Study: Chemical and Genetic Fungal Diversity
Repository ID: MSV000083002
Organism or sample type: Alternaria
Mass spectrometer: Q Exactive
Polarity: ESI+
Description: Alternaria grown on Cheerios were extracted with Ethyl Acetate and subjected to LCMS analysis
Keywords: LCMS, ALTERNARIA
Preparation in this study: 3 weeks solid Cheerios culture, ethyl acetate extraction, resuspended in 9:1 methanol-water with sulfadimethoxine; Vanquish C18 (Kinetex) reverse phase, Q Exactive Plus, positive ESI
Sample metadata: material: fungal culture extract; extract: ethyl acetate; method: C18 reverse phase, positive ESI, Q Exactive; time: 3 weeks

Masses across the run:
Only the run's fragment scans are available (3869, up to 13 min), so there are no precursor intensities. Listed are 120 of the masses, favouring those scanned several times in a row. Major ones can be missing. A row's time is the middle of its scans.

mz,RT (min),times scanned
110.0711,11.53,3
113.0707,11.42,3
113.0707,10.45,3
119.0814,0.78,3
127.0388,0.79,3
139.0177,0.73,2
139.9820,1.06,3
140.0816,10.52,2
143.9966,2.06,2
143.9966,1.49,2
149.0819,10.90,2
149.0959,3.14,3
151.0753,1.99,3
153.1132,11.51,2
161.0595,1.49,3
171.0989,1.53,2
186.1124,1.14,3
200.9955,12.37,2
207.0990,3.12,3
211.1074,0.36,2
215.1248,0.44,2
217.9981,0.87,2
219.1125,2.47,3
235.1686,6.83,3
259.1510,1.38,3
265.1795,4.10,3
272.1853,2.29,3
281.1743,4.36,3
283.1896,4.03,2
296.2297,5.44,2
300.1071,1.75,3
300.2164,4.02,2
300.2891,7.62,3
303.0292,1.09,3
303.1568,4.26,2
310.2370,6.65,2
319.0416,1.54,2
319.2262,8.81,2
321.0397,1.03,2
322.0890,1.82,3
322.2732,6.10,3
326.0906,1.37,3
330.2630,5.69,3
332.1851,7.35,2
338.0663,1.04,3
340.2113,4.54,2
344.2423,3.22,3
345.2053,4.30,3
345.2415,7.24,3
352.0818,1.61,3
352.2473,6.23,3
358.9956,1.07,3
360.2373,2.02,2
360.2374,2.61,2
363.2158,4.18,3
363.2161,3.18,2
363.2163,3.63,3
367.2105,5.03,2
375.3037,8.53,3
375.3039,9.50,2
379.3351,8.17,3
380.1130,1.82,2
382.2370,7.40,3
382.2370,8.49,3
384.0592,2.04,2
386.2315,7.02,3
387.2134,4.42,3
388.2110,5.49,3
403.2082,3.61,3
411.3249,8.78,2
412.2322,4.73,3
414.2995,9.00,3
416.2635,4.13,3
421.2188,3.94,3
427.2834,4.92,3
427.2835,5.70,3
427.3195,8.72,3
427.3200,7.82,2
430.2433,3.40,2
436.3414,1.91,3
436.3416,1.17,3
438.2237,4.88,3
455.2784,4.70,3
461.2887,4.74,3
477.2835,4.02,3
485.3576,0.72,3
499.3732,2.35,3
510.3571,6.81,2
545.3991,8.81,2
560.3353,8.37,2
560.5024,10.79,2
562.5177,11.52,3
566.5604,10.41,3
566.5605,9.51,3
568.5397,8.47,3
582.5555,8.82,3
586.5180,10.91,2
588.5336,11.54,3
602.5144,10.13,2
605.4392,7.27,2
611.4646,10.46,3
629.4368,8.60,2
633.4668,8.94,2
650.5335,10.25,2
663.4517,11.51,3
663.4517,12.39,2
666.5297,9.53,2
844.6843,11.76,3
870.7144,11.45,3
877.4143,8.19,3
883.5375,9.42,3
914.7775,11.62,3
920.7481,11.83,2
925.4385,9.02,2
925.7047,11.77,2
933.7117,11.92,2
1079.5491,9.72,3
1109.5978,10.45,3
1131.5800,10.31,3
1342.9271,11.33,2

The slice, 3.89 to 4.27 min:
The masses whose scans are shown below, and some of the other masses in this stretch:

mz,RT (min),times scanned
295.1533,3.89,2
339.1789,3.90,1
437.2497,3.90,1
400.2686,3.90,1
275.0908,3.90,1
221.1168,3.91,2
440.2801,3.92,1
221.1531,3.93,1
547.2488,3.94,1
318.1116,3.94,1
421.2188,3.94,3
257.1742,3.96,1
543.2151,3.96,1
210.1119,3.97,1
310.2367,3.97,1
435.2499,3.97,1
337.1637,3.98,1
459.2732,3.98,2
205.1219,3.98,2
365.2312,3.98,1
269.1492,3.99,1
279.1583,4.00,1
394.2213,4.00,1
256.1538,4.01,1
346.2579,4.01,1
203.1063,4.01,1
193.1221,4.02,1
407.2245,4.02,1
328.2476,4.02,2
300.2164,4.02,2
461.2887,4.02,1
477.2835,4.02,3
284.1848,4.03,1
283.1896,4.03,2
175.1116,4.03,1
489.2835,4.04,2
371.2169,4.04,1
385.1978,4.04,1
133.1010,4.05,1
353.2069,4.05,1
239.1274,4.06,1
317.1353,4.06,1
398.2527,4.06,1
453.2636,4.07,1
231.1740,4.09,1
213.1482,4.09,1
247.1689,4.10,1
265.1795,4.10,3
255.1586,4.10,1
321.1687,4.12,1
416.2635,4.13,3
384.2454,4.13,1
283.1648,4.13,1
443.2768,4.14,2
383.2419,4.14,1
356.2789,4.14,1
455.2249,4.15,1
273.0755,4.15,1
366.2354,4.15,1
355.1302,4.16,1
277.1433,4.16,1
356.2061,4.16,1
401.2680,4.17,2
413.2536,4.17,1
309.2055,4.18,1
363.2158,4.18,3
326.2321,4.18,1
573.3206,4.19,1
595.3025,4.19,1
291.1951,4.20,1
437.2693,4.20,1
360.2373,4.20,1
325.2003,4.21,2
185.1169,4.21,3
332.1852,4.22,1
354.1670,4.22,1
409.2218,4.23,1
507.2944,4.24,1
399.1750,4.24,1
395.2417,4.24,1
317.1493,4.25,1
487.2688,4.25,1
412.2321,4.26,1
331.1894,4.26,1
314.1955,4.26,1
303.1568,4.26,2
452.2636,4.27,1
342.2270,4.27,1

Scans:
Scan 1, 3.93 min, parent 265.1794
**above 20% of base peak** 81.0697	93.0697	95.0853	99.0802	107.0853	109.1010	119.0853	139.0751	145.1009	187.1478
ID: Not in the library, but it fragments like 7-methylidene-10-oxo-4-propan-2-ylundec-5-enoic acid (C=C(C=CC(CCC(=O)O)C(C)C)CCC(C)=O) offset by +12.0000 = +C. So [M+H]+ of C16H24O3. The link is tentative.
Fragment ions:
  81.0697: C6H9+
  93.0697: C7H9+
  95.0853: C7H11+
  107.0853: C8H11+
  109.1010: C8H13+
  119.0853: C9H11+
  139.0751: C8H11O2+
  145.1009: C11H13+
  187.1478: C14H19+ (C2H6O3 lost)

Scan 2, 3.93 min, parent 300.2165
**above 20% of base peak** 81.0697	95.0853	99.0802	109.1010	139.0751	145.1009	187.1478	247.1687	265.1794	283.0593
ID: C16H30NO4+; most likely C16H26O4 as [M+NH4]+. No structure assigned. Estimated probability 0.99.
Fragment ions:
  81.0697: C6H9+
  95.0853: C7H11+
  99.0802: C6H11O+
  109.1010: C8H13+
  139.0751: C8H11O2+
  145.1009: C11H13+
  187.1478: C14H19+
  247.1687: C16H23O2+ (2 H2O + NH3 lost)
  265.1794: C16H25O3+ (H2O + NH3 lost)

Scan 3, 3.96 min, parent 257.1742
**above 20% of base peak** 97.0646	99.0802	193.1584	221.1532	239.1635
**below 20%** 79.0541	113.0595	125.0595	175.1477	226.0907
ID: Ion formula C14H25O4+; adduct and structure open. Estimated probability 1.00.
Fragment ions:
  79.0541: C6H7+
  97.0646: C6H9O+
  99.0802: C6H11O+
  113.0595: C6H9O2+
  125.0595: C7H9O2+
  175.1477: C13H19+
  193.1584: C13H21O+ (CH2O2 + H2O lost)
  221.1532: C14H21O2+ (2 H2O lost)
  239.1635: C14H23O3+ (H2O lost)

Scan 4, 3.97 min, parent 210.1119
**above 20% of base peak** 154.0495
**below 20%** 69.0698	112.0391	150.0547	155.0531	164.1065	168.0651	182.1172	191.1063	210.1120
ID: C11H16NO3+; most likely C11H15NO3 as [M+H]+. No structure assigned. Estimated probability 0.87.
Fragment ions:
  112.0391: C5H6NO2+ (C6H10O lost)
  154.0495: C7H8NO3+ (C4H8 lost)
  164.1065: C10H14NO+ (CH2O2 lost)
  168.0651: C8H10NO3+ (C3H6 lost)
  210.1120: C11H16NO3+ (precursor)

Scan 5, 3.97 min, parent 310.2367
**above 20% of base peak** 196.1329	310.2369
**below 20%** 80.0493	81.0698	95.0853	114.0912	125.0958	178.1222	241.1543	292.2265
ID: Ion formula C18H32NO3+; adduct and structure open. Estimated probability 0.99.
Fragment ions:
  80.0493: C5H6N+
  81.0698: C6H9+
  95.0853: C7H11+
  114.0912: C6H12NO+
  125.0958: C8H13O+
  178.1222: C11H16NO+
  196.1329: C11H18NO2+
  292.2265: C18H30NO2+ (H2O lost)
  310.2369: C18H32NO3+ (precursor)

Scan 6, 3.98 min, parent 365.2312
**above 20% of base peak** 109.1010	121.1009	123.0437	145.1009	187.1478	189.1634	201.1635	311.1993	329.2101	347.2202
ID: Ion formula C21H33O5+; adduct and structure open. Estimated probability 1.00.
Fragment ions:
  109.1010: C8H13+
  123.0437: C7H7O2+
  145.1009: C11H13+
  187.1478: C14H19+
  189.1634: C14H21+
  201.1635: C15H21+
  311.1993: C21H27O2+ (3 H2O lost)
  329.2101: C21H29O3+ (2 H2O lost)
  347.2202: C21H31O4+ (H2O lost)

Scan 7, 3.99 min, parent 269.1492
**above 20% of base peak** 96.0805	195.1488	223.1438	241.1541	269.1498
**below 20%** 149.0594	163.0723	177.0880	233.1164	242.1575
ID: Ion formula C13H21N2O4+; adduct and structure open. Estimated probability 0.97.
Fragment ions:
  96.0805: C6H10N+
  149.0594: C9H9O2+
  195.1488: C11H19N2O+ (C2H2O3 lost)
  223.1438: C12H19N2O2+ (CH2O2 lost)
  241.1541: C12H21N2O3+ (CO lost)
  269.1498: C13H21N2O4+ (precursor)

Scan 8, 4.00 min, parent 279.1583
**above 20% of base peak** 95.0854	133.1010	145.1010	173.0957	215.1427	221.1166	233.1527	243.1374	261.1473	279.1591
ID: C16H23O4+; most likely C16H22O4 as [M+H]+. No structure assigned. Estimated probability 0.80.
Fragment ions:
  95.0854: C7H11+
  133.1010: C10H13+
  145.1010: C11H13+
  173.0957: C12H13O+
  215.1427: C15H19O+ (CH2O2 + H2O lost)
  221.1166: C13H17O3+ (C3H6O lost)
  233.1527: C15H21O2+ (CH2O2 lost)
  243.1374: C16H19O2+ (2 H2O lost)
  261.1473: C16H21O3+ (H2O lost)
  279.1591: C16H23O4+ (precursor)

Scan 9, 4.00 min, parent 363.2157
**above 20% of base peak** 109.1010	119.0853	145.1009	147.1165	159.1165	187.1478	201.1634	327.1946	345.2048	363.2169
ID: Ion formula C21H31O5+; adduct and structure open. Estimated probability 1.00.
Fragment ions:
  109.1010: C8H13+
  119.0853: C9H11+
  145.1009: C11H13+
  147.1165: C11H15+
  159.1165: C12H15+
  187.1478: C14H19+
  201.1634: C15H21+
  327.1946: C21H27O3+ (2 H2O lost)
  345.2048: C21H29O4+ (H2O lost)
  363.2169: C21H31O5+ (precursor)

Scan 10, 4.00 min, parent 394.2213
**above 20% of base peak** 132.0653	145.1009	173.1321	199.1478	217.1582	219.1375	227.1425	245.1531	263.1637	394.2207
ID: Ion formula C21H32NO6+; adduct and structure open. Estimated probability 1.00.
Fragment ions:
  132.0653: C5H10NO3+
  145.1009: C11H13+
  173.1321: C13H17+
  199.1478: C15H19+
  217.1582: C15H21O+
  219.1375: C14H19O2+
  227.1425: C16H19O+
  245.1531: C16H21O2+
  263.1637: C16H23O3+
  394.2207: C21H32NO6+ (precursor)

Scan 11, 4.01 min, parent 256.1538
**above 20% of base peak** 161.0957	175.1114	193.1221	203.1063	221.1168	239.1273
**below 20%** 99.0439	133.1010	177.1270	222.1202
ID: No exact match. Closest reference: Ambrosic acid, C=C(C(=O)O)C1CC2(C)C(=O)CCC23OC1CC3C ([M+NH4]+ 282.1700), shifted by -26.0157 (-C2H2). Likely C13H18O4, observed as [M+NH4]+. The formula is firmer than the structure.
Fragment ions:
  99.0439: C5H7O2+
  133.1010: C10H13+
  161.0957: C11H13O+
  175.1114: C12H15O+
  177.1270: C12H17O+ (CH5NO3 lost)
  193.1221: C12H17O2+ (CH5NO2 lost)
  203.1063: C13H15O2+ (2 H2O + NH3 lost)
  221.1168: C13H17O3+ (H2O + NH3 lost)
  239.1273: C13H19O4+ (NH3 lost)

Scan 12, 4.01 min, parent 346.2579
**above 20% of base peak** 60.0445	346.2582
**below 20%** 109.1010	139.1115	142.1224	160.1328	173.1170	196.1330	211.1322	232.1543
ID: Tentative composition C18H36NO5+. Another ion of the same compound would help confirm this. Estimated probability 0.85.
Fragment ions:
  60.0445: C2H6NO+
  109.1010: C8H13+
  139.1115: C9H15O+
  142.1224: C8H16NO+
  160.1328: C8H18NO2+
  173.1170: C9H17O3+
  232.1543: C11H22NO4+
  346.2582: C18H36NO5+ (precursor)

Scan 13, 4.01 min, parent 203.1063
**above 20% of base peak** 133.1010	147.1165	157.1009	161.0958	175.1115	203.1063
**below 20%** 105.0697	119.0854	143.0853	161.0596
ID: Appears at about the same time as scan 11, and the two masses fit one molecule, C13H18O4, as [M+NH4]+ there and [M+H-2H2O]+ here. The ion is then C13H15O2+.
Fragment ions:
  105.0697: C8H9+ (C5H6O2 lost)
  119.0854: C9H11+ (C4H4O2 lost)
  133.1010: C10H13+ (C3H2O2 lost)
  143.0853: C11H11+ (C2H4O2 lost)
  147.1165: C11H15+ (C2O2 lost)
  157.1009: C12H13+ (CH2O2 lost)
  161.0596: C10H9O2+ (C3H6 lost)
  161.0958: C11H13O+ (C2H2O lost)
  175.1115: C12H15O+ (CO lost)
  203.1063: C13H15O2+ (precursor)

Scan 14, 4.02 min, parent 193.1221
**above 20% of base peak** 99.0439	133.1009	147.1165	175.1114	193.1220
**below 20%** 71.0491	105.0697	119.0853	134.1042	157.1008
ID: Ion formula C12H17O2+; adduct and structure open. Estimated probability 1.00.
Fragment ions:
  71.0491: C4H7O+
  99.0439: C5H7O2+ (C7H10 lost)
  105.0697: C8H9+ (C4H8O2 lost)
  119.0853: C9H11+ (C3H6O2 lost)
  133.1009: C10H13+ (C2H4O2 lost)
  147.1165: C11H15+ (CH2O2 lost)
  157.1008: C12H13+ (2 H2O lost)
  175.1114: C12H15O+ (H2O lost)
  193.1220: C12H17O2+ (precursor)

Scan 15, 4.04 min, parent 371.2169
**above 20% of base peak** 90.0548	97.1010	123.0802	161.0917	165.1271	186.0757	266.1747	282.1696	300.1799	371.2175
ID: Ion formula C18H31N2O6+; adduct and structure open. Another ion of the same compound would help confirm this. Estimated probability 0.91.
Fragment ions:
  90.0548: C3H8NO2+
  97.1010: C7H13+
  123.0802: C8H11O+
  161.0917: C6H13N2O3+
  165.1271: C11H17O+
  186.0757: C8H12NO4+
  266.1747: C15H24NO3+
  282.1696: C15H24NO4+ (C3H7NO2 lost)
  300.1799: C15H26NO5+ (C3H5NO lost)
  371.2175: C18H31N2O6+ (precursor)

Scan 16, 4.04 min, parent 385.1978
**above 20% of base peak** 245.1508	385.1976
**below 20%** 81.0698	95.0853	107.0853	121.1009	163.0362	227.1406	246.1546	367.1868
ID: C21H30NaO5+; most likely C21H30O5 as [M+Na]+. No structure assigned. Estimated probability 0.96.
Fragment ions:
  81.0698: C6H9+
  95.0853: C7H11+
  107.0853: C8H11+
  163.0362: C7H8NaO3+
  227.1406: C14H20NaO+
  245.1508: C14H22NaO2+
  367.1868: C21H28NaO4+ (H2O lost)
  385.1976: C21H30NaO5+ (precursor)

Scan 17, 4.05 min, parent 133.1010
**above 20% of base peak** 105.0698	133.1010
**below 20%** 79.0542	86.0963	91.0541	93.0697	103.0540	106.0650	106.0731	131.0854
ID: Ion formula C10H13+; adduct and structure open. Estimated probability 1.00.
Fragment ions:
  79.0542: C6H7+ (C4H6 lost)
  91.0541: C7H7+ (C3H6 lost)
  93.0697: C7H9+ (C3H4 lost)
  105.0698: C8H9+ (C2H4 lost)
  133.1010: C10H13+ (precursor)

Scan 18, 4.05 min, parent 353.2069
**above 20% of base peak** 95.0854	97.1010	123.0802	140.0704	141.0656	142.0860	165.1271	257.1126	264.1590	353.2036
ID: Ion formula C18H29N2O5+; adduct and structure open. Estimated probability 0.93.
Fragment ions:
  95.0854: C7H11+
  97.1010: C7H13+
  123.0802: C8H11O+
  140.0704: C7H10NO2+
  141.0656: C6H9N2O2+
  142.0860: C7H12NO2+
  165.1271: C11H17O+
  257.1126: C11H17N2O5+ (C7H12 lost)
  264.1590: C15H22NO3+ (C3H7NO2 lost)
  353.2036: C18H29N2O5+ (precursor)

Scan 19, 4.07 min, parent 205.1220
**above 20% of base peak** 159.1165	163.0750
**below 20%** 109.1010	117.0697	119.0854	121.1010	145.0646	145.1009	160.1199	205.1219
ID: Ion formula C13H17O2+; adduct and structure open. Estimated probability 1.00.
Fragment ions:
  117.0697: C9H9+ (C4H8O2 lost)
  145.1009: C11H13+ (C2H4O2 lost)
  159.1165: C12H15+ (CH2O2 lost)
  163.0750: C10H11O2+ (C3H6 lost)
  205.1219: C13H17O2+ (precursor)

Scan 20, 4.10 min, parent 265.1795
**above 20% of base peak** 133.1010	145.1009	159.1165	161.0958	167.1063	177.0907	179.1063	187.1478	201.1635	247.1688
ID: Comes out with scan 2, and together they fit one molecule, C16H26O4, as [M+NH4]+ there and [M+H-H2O]+ here. The ion is then C16H25O3+.
Fragment ions:
  133.1010: C10H13+
  145.1009: C11H13+
  159.1165: C12H15+
  161.0958: C11H13O+
  167.1063: C10H15O2+ (C6H10O lost)
  177.0907: C11H13O2+ (C5H12O lost)
  179.1063: C11H15O2+ (C5H10O lost)
  187.1478: C14H19+ (C2H6O3 lost)
  201.1635: C15H21+ (CH2O2 + H2O lost)
  247.1688: C16H23O2+ (H2O lost)

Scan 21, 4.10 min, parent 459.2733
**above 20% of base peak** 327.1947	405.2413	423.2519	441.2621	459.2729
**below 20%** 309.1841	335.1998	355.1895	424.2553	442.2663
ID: Ion formula C27H39O6+; adduct and structure open. Estimated probability 0.99.
Fragment ions:
  309.1841: C21H25O2+
  327.1947: C21H27O3+
  355.1895: C22H27O4+
  405.2413: C27H33O3+ (3 H2O lost)
  423.2519: C27H35O4+ (2 H2O lost)
  441.2621: C27H37O5+ (H2O lost)
  459.2729: C27H39O6+ (precursor)

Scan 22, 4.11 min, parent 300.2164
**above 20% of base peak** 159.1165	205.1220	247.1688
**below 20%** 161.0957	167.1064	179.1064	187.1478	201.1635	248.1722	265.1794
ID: C16H30NO4+; most likely C16H26O4 as [M+NH4]+. No structure assigned. Estimated probability 0.99.
Structure candidates for C16H26O4 [M+NH4]+, most likely first:
  11% CC12CCC3C(C)(C)C(O)CC(O)C3(C)C1CC(=O)O2
  6% CC12CC(O)C3C(C)(C)C(O)CCC3(C)C1CC(=O)O2
  83% other
Fragment ions:
  159.1165: C12H15+
  161.0957: C11H13O+
  167.1064: C10H15O2+
  187.1478: C14H19+
  201.1635: C15H21+
  205.1220: C13H17O2+
  247.1688: C16H23O2+ (2 H2O + NH3 lost)
  265.1794: C16H25O3+ (H2O + NH3 lost)

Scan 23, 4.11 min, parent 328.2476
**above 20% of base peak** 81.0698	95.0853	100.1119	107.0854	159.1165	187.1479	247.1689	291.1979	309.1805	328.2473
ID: Ion formula C18H34NO4+; adduct and structure open. Estimated probability 0.99.
Fragment ions:
  81.0698: C6H9+
  95.0853: C7H11+
  107.0854: C8H11+
  159.1165: C12H15+
  247.1689: C16H23O2+
  328.2473: C18H34NO4+ (precursor)

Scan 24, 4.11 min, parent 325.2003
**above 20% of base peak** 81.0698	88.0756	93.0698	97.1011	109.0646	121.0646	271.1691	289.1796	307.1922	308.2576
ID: Ion formula C18H29O5+; adduct and structure open. Estimated probability 1.00.
Fragment ions:
  81.0698: C6H9+
  93.0698: C7H9+
  97.1011: C7H13+
  109.0646: C7H9O+
  121.0646: C8H9O+
  271.1691: C18H23O2+ (3 H2O lost)
  289.1796: C18H25O3+ (2 H2O lost)

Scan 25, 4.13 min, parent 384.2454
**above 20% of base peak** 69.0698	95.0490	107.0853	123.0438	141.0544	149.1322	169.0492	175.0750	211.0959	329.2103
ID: C21H35O6+; most likely C21H34O6 as [M+H]+. No structure assigned. What was isolated is the M+1 isotope of that ion. Estimated probability 0.90.

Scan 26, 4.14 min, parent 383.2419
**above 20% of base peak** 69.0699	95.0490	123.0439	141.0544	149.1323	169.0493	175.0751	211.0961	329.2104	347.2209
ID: Ion formula C21H35O6+; adduct and structure open. Estimated probability 0.99.
Fragment ions:
  69.0699: C5H9+
  95.0490: C6H7O+
  123.0439: C7H7O2+
  141.0544: C7H9O3+
  149.1323: C11H17+
  169.0493: C8H9O4+
  175.0751: C11H11O2+
  211.0961: C11H15O4+
  329.2104: C21H29O3+ (3 H2O lost)
  347.2209: C21H31O4+ (2 H2O lost)

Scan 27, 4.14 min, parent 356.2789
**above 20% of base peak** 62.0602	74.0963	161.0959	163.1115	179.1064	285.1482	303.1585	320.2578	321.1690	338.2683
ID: Tentative composition C20H38NO4+. Estimated probability 0.83.
Fragment ions:
  62.0602: C2H8NO+
  74.0963: C4H12N+
  161.0959: C11H13O+
  163.1115: C11H15O+
  179.1064: C11H15O2+
  320.2578: C20H34NO2+ (2 H2O lost)
  338.2683: C20H36NO3+ (H2O lost)

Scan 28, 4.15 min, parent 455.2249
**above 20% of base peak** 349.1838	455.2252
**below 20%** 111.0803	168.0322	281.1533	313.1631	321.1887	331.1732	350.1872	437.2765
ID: C22H32N4NaO5+; most likely C22H32N4O5 as [M+Na]+. No structure assigned. Estimated probability 0.76.
Structure candidates for C22H32N4O5 [M+Na]+, most likely first:
  51% CC(C)CC1NC(=O)C(C)N(C)C(=O)CNC(=O)C(C(O)c2ccccc2)N(C)C1=O
  49% other
Fragment ions:
  111.0803: C7H11O+
  281.1533: C19H21O2+
  313.1631: C15H22N4NaO2+
  321.1887: C14H26N4NaO3+
  331.1732: C15H24N4NaO3+
  349.1838: C15H26N4NaO4+
  455.2252: C22H32N4NaO5+ (precursor)

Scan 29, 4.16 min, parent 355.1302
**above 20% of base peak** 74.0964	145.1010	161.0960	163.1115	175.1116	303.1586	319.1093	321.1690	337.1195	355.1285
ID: Neutral losses: H2O to 337.1195, 2 H2O to 319.1093. Fragments with one fitting formula: 163.1115 C11H15O+, 145.1010 C11H13+, 74.0964 C4H12N+. No confident formula. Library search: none.

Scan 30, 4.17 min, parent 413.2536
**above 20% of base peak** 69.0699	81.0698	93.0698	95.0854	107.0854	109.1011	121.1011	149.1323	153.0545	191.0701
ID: C22H37O7+; most likely C22H36O7 as [M+H]+. No structure assigned. Estimated probability 0.78.
Fragment ions:
  69.0699: C5H9+
  81.0698: C6H9+
  93.0698: C7H9+
  95.0854: C7H11+
  107.0854: C8H11+
  109.1011: C8H13+
  149.1323: C11H17+
  153.0545: C8H9O3+
  191.0701: C11H11O3+

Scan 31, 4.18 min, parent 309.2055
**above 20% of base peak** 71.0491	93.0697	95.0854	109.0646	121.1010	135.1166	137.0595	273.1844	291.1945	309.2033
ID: Ion formula C18H29O4+; adduct and structure open. Estimated probability 0.99.
Fragment ions:
  71.0491: C4H7O+
  93.0697: C7H9+
  95.0854: C7H11+
  109.0646: C7H9O+
  135.1166: C10H15+
  137.0595: C8H9O2+
  273.1844: C18H25O2+ (2 H2O lost)
  291.1945: C18H27O3+ (H2O lost)
  309.2033: C18H29O4+ (precursor)

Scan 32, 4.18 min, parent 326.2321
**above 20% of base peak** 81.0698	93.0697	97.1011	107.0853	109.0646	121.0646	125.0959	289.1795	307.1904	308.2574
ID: Ion formula C18H32NO4+; adduct and structure open. Estimated probability 0.98.
Fragment ions:
  81.0698: C6H9+
  93.0697: C7H9+
  97.1011: C7H13+
  107.0853: C8H11+
  109.0646: C7H9O+
  121.0646: C8H9O+
  125.0959: C8H13O+

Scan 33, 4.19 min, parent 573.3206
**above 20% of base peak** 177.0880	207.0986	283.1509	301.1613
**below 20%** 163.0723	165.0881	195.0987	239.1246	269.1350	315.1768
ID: Tentative composition C36H45O6+. Another ion of the same compound would help confirm this. Much of the strong signal is not assigned to this ion.

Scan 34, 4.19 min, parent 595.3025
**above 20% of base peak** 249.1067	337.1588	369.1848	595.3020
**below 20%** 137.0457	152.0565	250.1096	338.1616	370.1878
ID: Tentative composition C36H44NaO6+. Another ion of the same compound would help confirm this. Estimated probability 0.61.
Fragment ions:
  337.1588: C25H21O+
  369.1848: C26H25O2+
  595.3020: C36H44NaO6+ (precursor)

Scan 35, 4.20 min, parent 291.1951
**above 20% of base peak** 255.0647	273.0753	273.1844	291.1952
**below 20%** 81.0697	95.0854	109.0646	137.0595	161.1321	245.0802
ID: Ion formula C18H27O3+; adduct and structure open. Much of the strong signal is not assigned to this ion.

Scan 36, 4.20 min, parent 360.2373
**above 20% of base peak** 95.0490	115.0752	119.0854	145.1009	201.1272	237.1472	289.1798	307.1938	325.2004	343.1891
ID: Tentative composition C18H34NO6+. Another ion of the same compound would help confirm this. Estimated probability 0.80.
Fragment ions:
  95.0490: C6H7O+
  115.0752: C6H11O2+
  119.0854: C9H11+
  145.1009: C11H13+
  289.1798: C18H25O3+
  325.2004: C18H29O5+ (H2O + NH3 lost)

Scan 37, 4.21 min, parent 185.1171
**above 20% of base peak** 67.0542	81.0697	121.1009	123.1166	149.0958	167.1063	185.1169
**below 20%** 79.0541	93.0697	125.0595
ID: C10H17O3+; most likely C10H16O3 as [M+H]+. No structure assigned. Estimated probability 0.94.
Fragment ions:
  67.0542: C5H7+
  79.0541: C6H7+
  81.0697: C6H9+
  93.0697: C7H9+ (C3H8O3 lost)
  123.1166: C9H15+ (CH2O3 lost)
  125.0595: C7H9O2+ (C3H8O lost)
  149.0958: C10H13O+ (2 H2O lost)
  167.1063: C10H15O2+ (H2O lost)
  185.1169: C10H17O3+ (precursor)

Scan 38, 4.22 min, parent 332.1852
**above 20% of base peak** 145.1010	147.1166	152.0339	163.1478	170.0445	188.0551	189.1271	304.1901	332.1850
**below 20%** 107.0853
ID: Ion formula C19H26NO4+; adduct and structure open. Estimated probability 1.00.
Fragment ions:
  107.0853: C8H11+
  145.1010: C11H13+
  147.1166: C11H15+
  152.0339: C7H6NO3+
  163.1478: C12H19+
  170.0445: C7H8NO4+
  189.1271: C13H17O+
  304.1901: C18H26NO3+ (CO lost)
  332.1850: C19H26NO4+ (precursor)

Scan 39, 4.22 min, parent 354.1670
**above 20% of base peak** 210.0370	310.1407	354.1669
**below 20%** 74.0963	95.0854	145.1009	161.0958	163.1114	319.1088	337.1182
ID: C19H25NNaO4+; most likely C19H25NO4 as [M+Na]+. No structure assigned. This scan alone may not settle the call. Estimated probability 0.85.
Fragment ions:
  74.0963: C4H12N+
  95.0854: C7H11+
  145.1009: C11H13+
  161.0958: C11H13O+
  163.1114: C11H15O+
  310.1407: C17H21NNaO3+ (C2H4O lost)
  354.1669: C19H25NNaO4+ (precursor)

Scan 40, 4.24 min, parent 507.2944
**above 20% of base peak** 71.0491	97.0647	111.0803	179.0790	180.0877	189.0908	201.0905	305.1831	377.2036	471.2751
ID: Fragments with one fitting formula: 111.0803 C7H11O+, 97.0647 C6H9O+, 71.0491 C4H7O+. No confident formula. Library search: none.

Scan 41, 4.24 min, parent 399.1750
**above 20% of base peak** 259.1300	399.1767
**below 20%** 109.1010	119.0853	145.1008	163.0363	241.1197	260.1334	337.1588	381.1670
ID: Fragments with one fitting formula: 145.1008 C11H13+, 119.0853 C9H11+, 109.1010 C8H13+. No confident formula. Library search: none.

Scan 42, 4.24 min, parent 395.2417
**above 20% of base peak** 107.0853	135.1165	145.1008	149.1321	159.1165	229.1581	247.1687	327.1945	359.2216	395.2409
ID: C22H35O6+; most likely C22H34O6 as [M+H]+. No structure assigned. Estimated probability 0.85.
Fragment ions:
  107.0853: C8H11+
  135.1165: C10H15+
  145.1008: C11H13+
  149.1321: C11H17+
  159.1165: C12H15+
  229.1581: C16H21O+
  247.1687: C16H23O2+
  327.1945: C21H27O3+
  359.2216: C22H31O4+ (2 H2O lost)
  395.2409: C22H35O6+ (precursor)

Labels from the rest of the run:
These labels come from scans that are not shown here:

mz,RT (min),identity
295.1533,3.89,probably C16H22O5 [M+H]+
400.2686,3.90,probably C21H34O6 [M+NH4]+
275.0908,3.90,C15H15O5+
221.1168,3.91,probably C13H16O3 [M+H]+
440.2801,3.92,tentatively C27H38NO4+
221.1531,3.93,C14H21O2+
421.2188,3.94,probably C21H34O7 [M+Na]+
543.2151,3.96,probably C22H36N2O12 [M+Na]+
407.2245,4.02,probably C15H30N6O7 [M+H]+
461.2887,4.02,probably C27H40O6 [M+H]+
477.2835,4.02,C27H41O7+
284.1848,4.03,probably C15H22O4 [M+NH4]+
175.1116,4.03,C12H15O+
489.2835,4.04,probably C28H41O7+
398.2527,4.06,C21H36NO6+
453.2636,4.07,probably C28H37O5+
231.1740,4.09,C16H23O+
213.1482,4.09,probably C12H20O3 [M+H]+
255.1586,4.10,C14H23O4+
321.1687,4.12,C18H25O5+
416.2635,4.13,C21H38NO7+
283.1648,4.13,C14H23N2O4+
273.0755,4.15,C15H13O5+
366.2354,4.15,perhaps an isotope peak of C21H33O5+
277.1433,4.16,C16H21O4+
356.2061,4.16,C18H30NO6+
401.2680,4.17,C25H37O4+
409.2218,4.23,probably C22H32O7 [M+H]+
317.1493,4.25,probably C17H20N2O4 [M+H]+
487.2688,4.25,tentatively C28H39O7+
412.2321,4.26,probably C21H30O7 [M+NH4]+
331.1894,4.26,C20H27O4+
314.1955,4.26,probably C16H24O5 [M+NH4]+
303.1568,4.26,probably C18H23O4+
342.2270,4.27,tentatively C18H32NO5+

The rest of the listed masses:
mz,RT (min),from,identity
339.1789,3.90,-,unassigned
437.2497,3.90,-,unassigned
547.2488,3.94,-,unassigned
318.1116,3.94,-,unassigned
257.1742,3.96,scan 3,C14H25O4+
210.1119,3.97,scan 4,probably C11H15NO3 [M+H]+
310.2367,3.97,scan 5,C18H32NO3+
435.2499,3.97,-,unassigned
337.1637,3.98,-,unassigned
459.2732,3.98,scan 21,C27H39O6+
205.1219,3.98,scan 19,C13H17O2+
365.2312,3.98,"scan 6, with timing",probably [M+H-H2O]+ of the molecule that gives 400.2686 (C21H34O6)
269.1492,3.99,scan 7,C13H21N2O4+
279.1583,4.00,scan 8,probably C16H22O4 [M+H]+
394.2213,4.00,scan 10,C21H32NO6+
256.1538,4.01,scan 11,probably C13H18O4 [M+NH4]+
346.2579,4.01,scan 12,tentatively C18H36NO5+
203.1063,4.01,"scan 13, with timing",probably [M+H-2H2O]+ of the molecule that gives 256.1538 (C13H18O4)
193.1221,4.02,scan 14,C12H17O2+
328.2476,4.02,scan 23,C18H34NO4+
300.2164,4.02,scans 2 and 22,probably C16H26O4 [M+NH4]+
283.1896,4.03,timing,probably [M+H]+ of the molecule that gives 300.2164 (C16H26O4)
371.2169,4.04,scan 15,probably C18H31N2O6+
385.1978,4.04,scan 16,probably C21H30O5 [M+Na]+
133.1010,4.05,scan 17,C10H13+
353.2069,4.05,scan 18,C18H29N2O5+
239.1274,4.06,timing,probably [M+H]+ of the molecule that gives 256.1538 (C13H18O4)
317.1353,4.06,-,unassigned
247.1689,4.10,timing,probably [M+H-2H2O]+ of the molecule that gives 300.2164 (C16H26O4)
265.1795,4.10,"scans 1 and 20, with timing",probably [M+H-H2O]+ of the molecule that gives 300.2164 (C16H26O4)
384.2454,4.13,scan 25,perhaps an isotope peak of C21H35O6+
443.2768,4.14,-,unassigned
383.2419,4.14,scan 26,C21H35O6+
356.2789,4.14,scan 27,tentatively C20H38NO4+
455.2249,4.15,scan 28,probably C22H32N4O5 [M+Na]+
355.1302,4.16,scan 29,unassigned
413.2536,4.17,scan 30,probably C22H36O7 [M+H]+
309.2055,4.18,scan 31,C18H29O4+
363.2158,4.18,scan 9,C21H31O5+
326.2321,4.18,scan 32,C18H32NO4+
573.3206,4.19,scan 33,tentatively C36H45O6+ (the spectrum may be mixed)
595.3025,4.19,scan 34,tentatively C36H44NaO6+
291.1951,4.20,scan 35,probably C18H27O3+ (the spectrum may be mixed)
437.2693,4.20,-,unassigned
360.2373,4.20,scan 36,tentatively C18H34NO6+
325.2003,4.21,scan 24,C18H29O5+
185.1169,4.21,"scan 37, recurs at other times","probably C10H16O3 [M+H]+ (perhaps background, or a peak's tail)"
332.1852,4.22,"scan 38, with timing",probably [M+H]+ of the molecule that gives 354.1670 (C19H25NO4)
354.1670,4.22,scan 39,probably C19H25NO4 [M+Na]+
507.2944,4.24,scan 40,unassigned
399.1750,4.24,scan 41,unassigned
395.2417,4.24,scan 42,probably C22H34O6 [M+H]+
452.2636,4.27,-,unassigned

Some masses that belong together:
- At 3.90 min, 2 masses probably come from one molecule, C21H34O6: 400.2686 [M+NH4]+ and 365.2312 [M+H-H2O]+.
- At 4.01 min, 3 masses probably come from one molecule, C13H18O4: 256.1538 [M+NH4]+, 239.1274 [M+H]+ and 203.1063 [M+H-2H2O]+.
- At 4.02 min, 4 masses probably come from one molecule, C16H26O4: 300.2164 [M+NH4]+, 283.1896 [M+H]+, 265.1795 [M+H-H2O]+ and 247.1689 [M+H-2H2O]+.
- At 4.22 min, 2 masses probably come from one molecule, C19H25NO4: 354.1670 [M+Na]+ and 332.1852 [M+H]+.